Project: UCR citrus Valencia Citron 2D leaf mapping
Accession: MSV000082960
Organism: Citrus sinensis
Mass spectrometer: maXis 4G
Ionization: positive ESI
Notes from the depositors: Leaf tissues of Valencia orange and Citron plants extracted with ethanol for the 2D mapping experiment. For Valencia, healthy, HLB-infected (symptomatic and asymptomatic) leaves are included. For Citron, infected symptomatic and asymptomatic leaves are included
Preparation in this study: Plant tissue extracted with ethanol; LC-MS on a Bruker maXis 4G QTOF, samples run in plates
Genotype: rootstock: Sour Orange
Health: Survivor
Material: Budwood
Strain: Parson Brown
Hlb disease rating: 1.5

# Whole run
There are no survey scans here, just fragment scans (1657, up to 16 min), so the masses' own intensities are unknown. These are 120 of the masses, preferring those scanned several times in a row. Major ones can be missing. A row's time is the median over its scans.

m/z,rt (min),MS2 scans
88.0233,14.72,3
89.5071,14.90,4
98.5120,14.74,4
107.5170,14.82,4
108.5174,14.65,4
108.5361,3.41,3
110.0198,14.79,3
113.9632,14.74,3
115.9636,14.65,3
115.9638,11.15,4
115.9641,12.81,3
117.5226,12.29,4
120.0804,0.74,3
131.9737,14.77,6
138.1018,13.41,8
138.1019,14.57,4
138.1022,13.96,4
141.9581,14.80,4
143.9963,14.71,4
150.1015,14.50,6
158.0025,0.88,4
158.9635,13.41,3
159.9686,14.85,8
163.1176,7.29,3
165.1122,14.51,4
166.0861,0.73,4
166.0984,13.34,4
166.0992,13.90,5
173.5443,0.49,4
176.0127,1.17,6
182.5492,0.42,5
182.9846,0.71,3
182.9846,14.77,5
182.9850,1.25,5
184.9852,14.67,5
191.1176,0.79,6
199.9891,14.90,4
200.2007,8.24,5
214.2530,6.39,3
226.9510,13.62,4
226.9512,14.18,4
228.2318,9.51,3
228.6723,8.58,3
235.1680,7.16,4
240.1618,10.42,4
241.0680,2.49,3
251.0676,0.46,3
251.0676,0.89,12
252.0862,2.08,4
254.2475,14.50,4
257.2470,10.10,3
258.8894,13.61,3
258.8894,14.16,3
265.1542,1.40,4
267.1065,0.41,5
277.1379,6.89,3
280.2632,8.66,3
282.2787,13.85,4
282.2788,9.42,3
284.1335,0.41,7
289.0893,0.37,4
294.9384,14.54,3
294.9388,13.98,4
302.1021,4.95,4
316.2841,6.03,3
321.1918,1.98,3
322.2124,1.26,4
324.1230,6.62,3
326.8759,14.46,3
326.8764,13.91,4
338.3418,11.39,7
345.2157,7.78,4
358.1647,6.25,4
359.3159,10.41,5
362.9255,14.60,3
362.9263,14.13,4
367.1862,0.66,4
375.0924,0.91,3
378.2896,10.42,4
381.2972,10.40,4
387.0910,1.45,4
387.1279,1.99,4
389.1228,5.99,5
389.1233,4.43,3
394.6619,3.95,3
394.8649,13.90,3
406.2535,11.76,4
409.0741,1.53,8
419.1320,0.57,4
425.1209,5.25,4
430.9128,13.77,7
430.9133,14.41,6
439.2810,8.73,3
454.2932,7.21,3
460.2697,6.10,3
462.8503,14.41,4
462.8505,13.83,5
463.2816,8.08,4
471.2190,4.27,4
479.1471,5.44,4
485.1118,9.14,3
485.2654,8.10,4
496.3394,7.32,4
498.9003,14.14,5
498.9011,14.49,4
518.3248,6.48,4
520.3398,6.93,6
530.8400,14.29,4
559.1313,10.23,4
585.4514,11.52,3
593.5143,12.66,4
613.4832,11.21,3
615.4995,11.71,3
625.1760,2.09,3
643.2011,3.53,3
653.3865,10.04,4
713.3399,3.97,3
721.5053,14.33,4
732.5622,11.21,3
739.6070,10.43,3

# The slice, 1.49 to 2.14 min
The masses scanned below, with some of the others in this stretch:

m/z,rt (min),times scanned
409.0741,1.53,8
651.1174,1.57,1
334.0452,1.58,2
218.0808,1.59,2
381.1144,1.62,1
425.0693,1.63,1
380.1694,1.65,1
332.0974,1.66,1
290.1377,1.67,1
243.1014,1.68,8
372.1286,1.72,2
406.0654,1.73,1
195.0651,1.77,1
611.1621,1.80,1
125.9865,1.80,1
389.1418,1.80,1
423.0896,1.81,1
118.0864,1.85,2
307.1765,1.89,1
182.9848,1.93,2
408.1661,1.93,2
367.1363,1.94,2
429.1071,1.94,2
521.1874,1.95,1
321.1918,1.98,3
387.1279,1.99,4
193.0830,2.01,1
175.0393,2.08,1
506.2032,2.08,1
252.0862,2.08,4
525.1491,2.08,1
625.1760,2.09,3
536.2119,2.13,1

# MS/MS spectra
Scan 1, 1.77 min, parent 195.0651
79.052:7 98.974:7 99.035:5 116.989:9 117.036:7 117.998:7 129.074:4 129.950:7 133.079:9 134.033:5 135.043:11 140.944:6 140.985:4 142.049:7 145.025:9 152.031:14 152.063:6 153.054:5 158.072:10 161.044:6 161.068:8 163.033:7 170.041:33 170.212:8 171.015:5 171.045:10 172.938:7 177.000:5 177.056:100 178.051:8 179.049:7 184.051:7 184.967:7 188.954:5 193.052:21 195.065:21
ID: Composition C10H11O4+; not identified further.

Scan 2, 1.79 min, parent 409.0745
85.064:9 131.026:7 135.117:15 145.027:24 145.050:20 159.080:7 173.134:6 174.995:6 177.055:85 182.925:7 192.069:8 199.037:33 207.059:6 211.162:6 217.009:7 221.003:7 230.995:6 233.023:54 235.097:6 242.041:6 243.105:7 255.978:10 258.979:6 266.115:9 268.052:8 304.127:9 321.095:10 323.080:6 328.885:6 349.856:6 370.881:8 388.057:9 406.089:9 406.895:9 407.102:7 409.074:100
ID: [M+Na]+ of C16H18O11; probably O-Feruloylgalactaric acid, COc1cc(C=CC(=O)OC(C(=O)O)C(O)C(O)C(O)C(=O)O)ccc1O or a near isomer. This scan alone may not settle the call.
Peak formulas, by exact mass:
m/z 409.074 C16H18NaO11+ precursor
m/z 235.097 C13H15O4+
m/z 217.009 C9H6NaO5+
m/z 177.055 C10H9O3+
m/z 159.080 C11H11O+
m/z 145.050 C6H9O4+
m/z 135.117 C10H15+
m/z 85.064 C5H9O+
Candidates for C16H18O11 [M+Na]+, with the chance of each:
O-Feruloylgalactaric acid, COc1cc(C=CC(=O)OC(C(=O)O)C(O)C(O)C(O)C(=O)O)ccc1O, p=47%
not listed, p=53%

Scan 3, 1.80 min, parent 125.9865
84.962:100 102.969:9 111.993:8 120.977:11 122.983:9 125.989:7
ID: Reads as inorganic or metal-containing ion.

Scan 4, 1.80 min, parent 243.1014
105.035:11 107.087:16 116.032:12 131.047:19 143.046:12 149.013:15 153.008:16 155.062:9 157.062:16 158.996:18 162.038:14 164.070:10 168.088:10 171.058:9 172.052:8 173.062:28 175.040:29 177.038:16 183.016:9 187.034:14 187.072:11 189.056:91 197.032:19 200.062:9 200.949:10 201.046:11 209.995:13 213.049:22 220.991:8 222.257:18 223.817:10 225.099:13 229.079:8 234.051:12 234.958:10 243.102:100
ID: Best ion formula, uncertain: C15H15O3+. Some main peaks are unassigned, so the spectrum may be mixed.

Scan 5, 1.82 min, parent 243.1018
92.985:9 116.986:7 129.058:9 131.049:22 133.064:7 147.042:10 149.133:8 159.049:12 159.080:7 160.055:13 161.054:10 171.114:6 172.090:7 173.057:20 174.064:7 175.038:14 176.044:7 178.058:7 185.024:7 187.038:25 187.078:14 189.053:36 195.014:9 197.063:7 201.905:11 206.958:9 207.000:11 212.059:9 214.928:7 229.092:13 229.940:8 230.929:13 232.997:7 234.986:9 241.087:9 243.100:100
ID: Composition C15H15O3+; not identified further.

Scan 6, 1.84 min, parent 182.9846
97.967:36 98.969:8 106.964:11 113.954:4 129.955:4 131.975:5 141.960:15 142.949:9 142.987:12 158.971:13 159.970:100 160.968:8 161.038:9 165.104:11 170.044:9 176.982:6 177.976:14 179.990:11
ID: Reads as inorganic or metal-containing ion.

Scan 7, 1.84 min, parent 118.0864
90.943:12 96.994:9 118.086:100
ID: Best ion formula, uncertain: C5H12NO2+. This scan alone may not settle the call.

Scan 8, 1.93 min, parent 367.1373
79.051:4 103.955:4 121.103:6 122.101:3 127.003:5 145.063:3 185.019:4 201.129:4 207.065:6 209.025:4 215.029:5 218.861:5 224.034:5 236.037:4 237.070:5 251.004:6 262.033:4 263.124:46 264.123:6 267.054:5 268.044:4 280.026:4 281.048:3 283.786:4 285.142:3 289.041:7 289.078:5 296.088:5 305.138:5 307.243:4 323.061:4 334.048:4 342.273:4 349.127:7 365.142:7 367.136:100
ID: Ion C16H24NaO8+, likely [M+Na]+ of C16H24O8; structure open. This scan alone may not settle the call.
Peak formulas, by exact mass:
m/z 367.136 C16H24NaO8+ precursor
m/z 349.127 C16H22NaO7+
m/z 305.138 C15H22NaO5+
m/z 263.124 C13H20NaO4+
m/z 209.025 C4H10NaO8+
m/z 207.065 C11H11O4+
m/z 201.129 C14H17O+
m/z 145.063 C8H10NaO+
m/z 127.003 C5H3O4+

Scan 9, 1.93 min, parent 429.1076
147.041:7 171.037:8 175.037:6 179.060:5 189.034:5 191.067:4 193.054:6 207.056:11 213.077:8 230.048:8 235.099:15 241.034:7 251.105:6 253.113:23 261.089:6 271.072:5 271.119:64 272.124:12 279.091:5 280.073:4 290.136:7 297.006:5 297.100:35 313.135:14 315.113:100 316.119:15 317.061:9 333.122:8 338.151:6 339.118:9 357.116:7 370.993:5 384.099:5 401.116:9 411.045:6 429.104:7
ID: Formula candidates: C16H21N4O8S+, score 0.11. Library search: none.

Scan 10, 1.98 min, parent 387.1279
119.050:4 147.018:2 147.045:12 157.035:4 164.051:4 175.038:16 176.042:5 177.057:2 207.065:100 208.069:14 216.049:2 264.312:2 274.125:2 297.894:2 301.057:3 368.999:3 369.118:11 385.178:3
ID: Ion C17H23O10+, likely [M+H]+ of C17H22O10; structure open. Likely class: Cinnamic acids and derivatives.
Peak formulas, by exact mass:
m/z 369.118 C17H21O9+
m/z 207.065 C11H11O4+
m/z 175.038 C10H7O3+
m/z 147.045 C9H7O2+
m/z 119.050 C8H7O+
Candidates for C17H22O10 [M+H]+, with the chance of each:
COc1cc(C=CC(=O)OCC2OC(O)C(O)C(O)C2O)cc(OC)c1O, p=11%
Sinapoylhexoside, COc1cc(C=CC(=O)OC2OC(CO)C(O)C(O)C2O)cc(OC)c1O, p=10%
not listed, p=79%

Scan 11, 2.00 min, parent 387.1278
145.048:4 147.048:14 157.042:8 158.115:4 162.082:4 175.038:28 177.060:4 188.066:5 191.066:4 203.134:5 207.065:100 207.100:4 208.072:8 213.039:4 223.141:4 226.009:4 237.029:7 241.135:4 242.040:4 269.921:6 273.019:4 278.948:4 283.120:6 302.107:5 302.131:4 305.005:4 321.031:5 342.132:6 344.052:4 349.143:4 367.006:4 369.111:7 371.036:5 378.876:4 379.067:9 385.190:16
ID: Best ion formula, uncertain: C17H23O10+. Likely class: Cinnamic acids and derivatives.
Peak formulas, by exact mass:
m/z 283.120 C14H19O6+
m/z 207.100 C12H15O3+
m/z 207.065 C11H11O4+
m/z 175.038 C10H7O3+

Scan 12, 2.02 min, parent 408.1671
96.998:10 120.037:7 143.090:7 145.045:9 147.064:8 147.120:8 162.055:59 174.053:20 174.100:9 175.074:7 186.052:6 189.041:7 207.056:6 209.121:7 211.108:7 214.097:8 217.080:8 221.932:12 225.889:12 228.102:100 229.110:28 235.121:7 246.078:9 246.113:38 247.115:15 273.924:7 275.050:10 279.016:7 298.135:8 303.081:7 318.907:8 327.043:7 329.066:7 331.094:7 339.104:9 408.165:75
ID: Best ion formula, uncertain: C20H26NO8+.
Peak formulas, by exact mass:
m/z 408.165 C20H26NO8+ precursor
m/z 246.113 C14H16NO3+
m/z 228.102 C14H14NO2+
m/z 175.074 C11H11O2+
m/z 174.053 C10H8NO2+
m/z 162.055 C9H8NO2+
m/z 147.064 C6H11O4+

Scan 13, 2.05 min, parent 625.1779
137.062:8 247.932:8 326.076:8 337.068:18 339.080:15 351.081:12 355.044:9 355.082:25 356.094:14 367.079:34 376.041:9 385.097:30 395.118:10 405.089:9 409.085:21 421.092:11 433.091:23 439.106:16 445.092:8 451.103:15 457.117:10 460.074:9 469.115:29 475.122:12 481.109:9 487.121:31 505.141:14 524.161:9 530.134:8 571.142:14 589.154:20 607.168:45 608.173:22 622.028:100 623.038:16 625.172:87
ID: Composition C28H33O16+; not identified further.
Peak formulas, by exact mass:
m/z 625.172 C28H33O16+ precursor
m/z 607.168 C28H31O15+
m/z 589.154 C28H29O14+
m/z 571.142 C28H27O13+
m/z 487.121 C24H23O11+
m/z 481.109 C25H21O10+
m/z 475.122 C23H23O11+
m/z 469.115 C17H25O15+
m/z 457.117 C16H25O15+
m/z 445.092 C25H17O8+
m/z 439.106 C16H23O14+
m/z 409.085 C11H21O16+
m/z 405.089 C12H21O15+
m/z 395.118 C15H23O12+
m/z 385.097 C13H21O13+
m/z 367.079 C20H15O7+
m/z 355.082 C19H15O7+
m/z 355.044 C18H11O8+
m/z 337.068 C19H13O6+

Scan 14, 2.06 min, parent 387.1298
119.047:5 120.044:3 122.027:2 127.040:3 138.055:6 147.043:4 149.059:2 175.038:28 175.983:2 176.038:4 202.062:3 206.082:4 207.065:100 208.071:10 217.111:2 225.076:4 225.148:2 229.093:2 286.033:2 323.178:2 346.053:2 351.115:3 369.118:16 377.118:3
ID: Ion C17H23O10+, likely [M+H]+ of C17H22O10; structure open. Likely class: Cinnamic acids and derivatives.
Peak formulas, by exact mass:
m/z 369.118 C17H21O9+
m/z 225.076 C11H13O5+
m/z 207.065 C11H11O4+
m/z 175.038 C10H7O3+
Candidates for C17H22O10 [M+H]+, with the chance of each:
COc1cc(C=CC(=O)OCC2OC(O)C(O)C(O)C2O)cc(OC)c1O, p=11%
Sinapoylhexoside, COc1cc(C=CC(=O)OC2OC(CO)C(O)C(O)C2O)cc(OC)c1O, p=10%
not listed, p=79%

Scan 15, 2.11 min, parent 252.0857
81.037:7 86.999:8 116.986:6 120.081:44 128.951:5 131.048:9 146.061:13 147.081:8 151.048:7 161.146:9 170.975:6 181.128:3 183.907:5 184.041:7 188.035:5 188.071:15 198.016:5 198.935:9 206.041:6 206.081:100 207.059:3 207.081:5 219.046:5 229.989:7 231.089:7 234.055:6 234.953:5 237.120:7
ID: Ion C12H14NO5+, likely [M+H]+ of C12H13NO5; structure open.
Peak formulas, by exact mass:
m/z 206.081 C11H12NO3+
m/z 188.071 C11H10NO2+
m/z 188.035 C10H6NO3+
m/z 147.081 C10H11O+
m/z 146.061 C9H8NO+
m/z 131.048 C9H7O+
m/z 120.081 C8H10N+
Candidates for C12H13NO5 [M+H]+, with the chance of each:
n-carboxyacetyl-d-phenylalanine, O=C(O)CC(=O)NC(Cc1ccccc1)C(=O)O, p=7%
2-[(2-methoxy-2-oxoacetyl)amino]-3-phenylpropanoic acid, COC(=O)C(=O)NC(Cc1ccccc1)C(=O)O (in silico), p=3%
O=C(CO)C(=O)NC(Cc1ccccc1)C(=O)O (in silico), p=3%
not listed, p=87%

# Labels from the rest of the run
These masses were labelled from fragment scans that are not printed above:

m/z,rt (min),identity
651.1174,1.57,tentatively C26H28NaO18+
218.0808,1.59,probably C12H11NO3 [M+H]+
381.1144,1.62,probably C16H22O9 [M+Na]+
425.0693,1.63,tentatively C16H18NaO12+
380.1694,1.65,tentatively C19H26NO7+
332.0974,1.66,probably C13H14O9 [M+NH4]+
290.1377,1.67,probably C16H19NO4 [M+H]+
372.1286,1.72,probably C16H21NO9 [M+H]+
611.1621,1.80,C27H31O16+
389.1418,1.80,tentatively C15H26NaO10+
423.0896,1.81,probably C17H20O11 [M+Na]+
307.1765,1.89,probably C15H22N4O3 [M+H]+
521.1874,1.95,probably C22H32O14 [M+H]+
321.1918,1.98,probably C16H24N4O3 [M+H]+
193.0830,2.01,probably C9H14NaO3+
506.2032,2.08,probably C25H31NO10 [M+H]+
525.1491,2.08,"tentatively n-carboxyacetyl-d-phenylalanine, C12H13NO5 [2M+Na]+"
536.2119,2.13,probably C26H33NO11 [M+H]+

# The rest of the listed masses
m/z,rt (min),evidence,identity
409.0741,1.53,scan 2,"likely O-Feruloylgalactaric acid or an isomer, C16H18O11 [M+Na]+"
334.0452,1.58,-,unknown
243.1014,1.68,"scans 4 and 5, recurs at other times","tentatively C15H15O3+ (the spectrum may be mixed) (perhaps background, or a peak's tail)"
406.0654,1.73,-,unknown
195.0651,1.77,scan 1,probably C10H11O4+
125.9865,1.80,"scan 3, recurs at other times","probably an inorganic or metal-containing ion (perhaps background, or a peak's tail)"
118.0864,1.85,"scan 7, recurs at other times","tentatively C5H12NO2+ (perhaps background, or a peak's tail)"
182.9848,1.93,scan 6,probably an inorganic or metal-containing ion
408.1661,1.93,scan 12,tentatively C20H26NO8+
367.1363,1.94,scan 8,probably C16H24O8 [M+Na]+
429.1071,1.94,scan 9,unknown
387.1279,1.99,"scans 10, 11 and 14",probably C17H22O10 [M+H]+
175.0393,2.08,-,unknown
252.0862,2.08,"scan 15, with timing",probably [M+H]+ of the molecule that gives 525.1491 (tentatively n-carboxyacetyl-d-phenylalanine)
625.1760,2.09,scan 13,C28H33O16+

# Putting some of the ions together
- At 2.08 min, 2 masses probably come from one molecule, tentatively n-carboxyacetyl-d-phenylalanine (C12H13NO5): 525.1491 [2M+Na]+ and 252.0862 [M+H]+.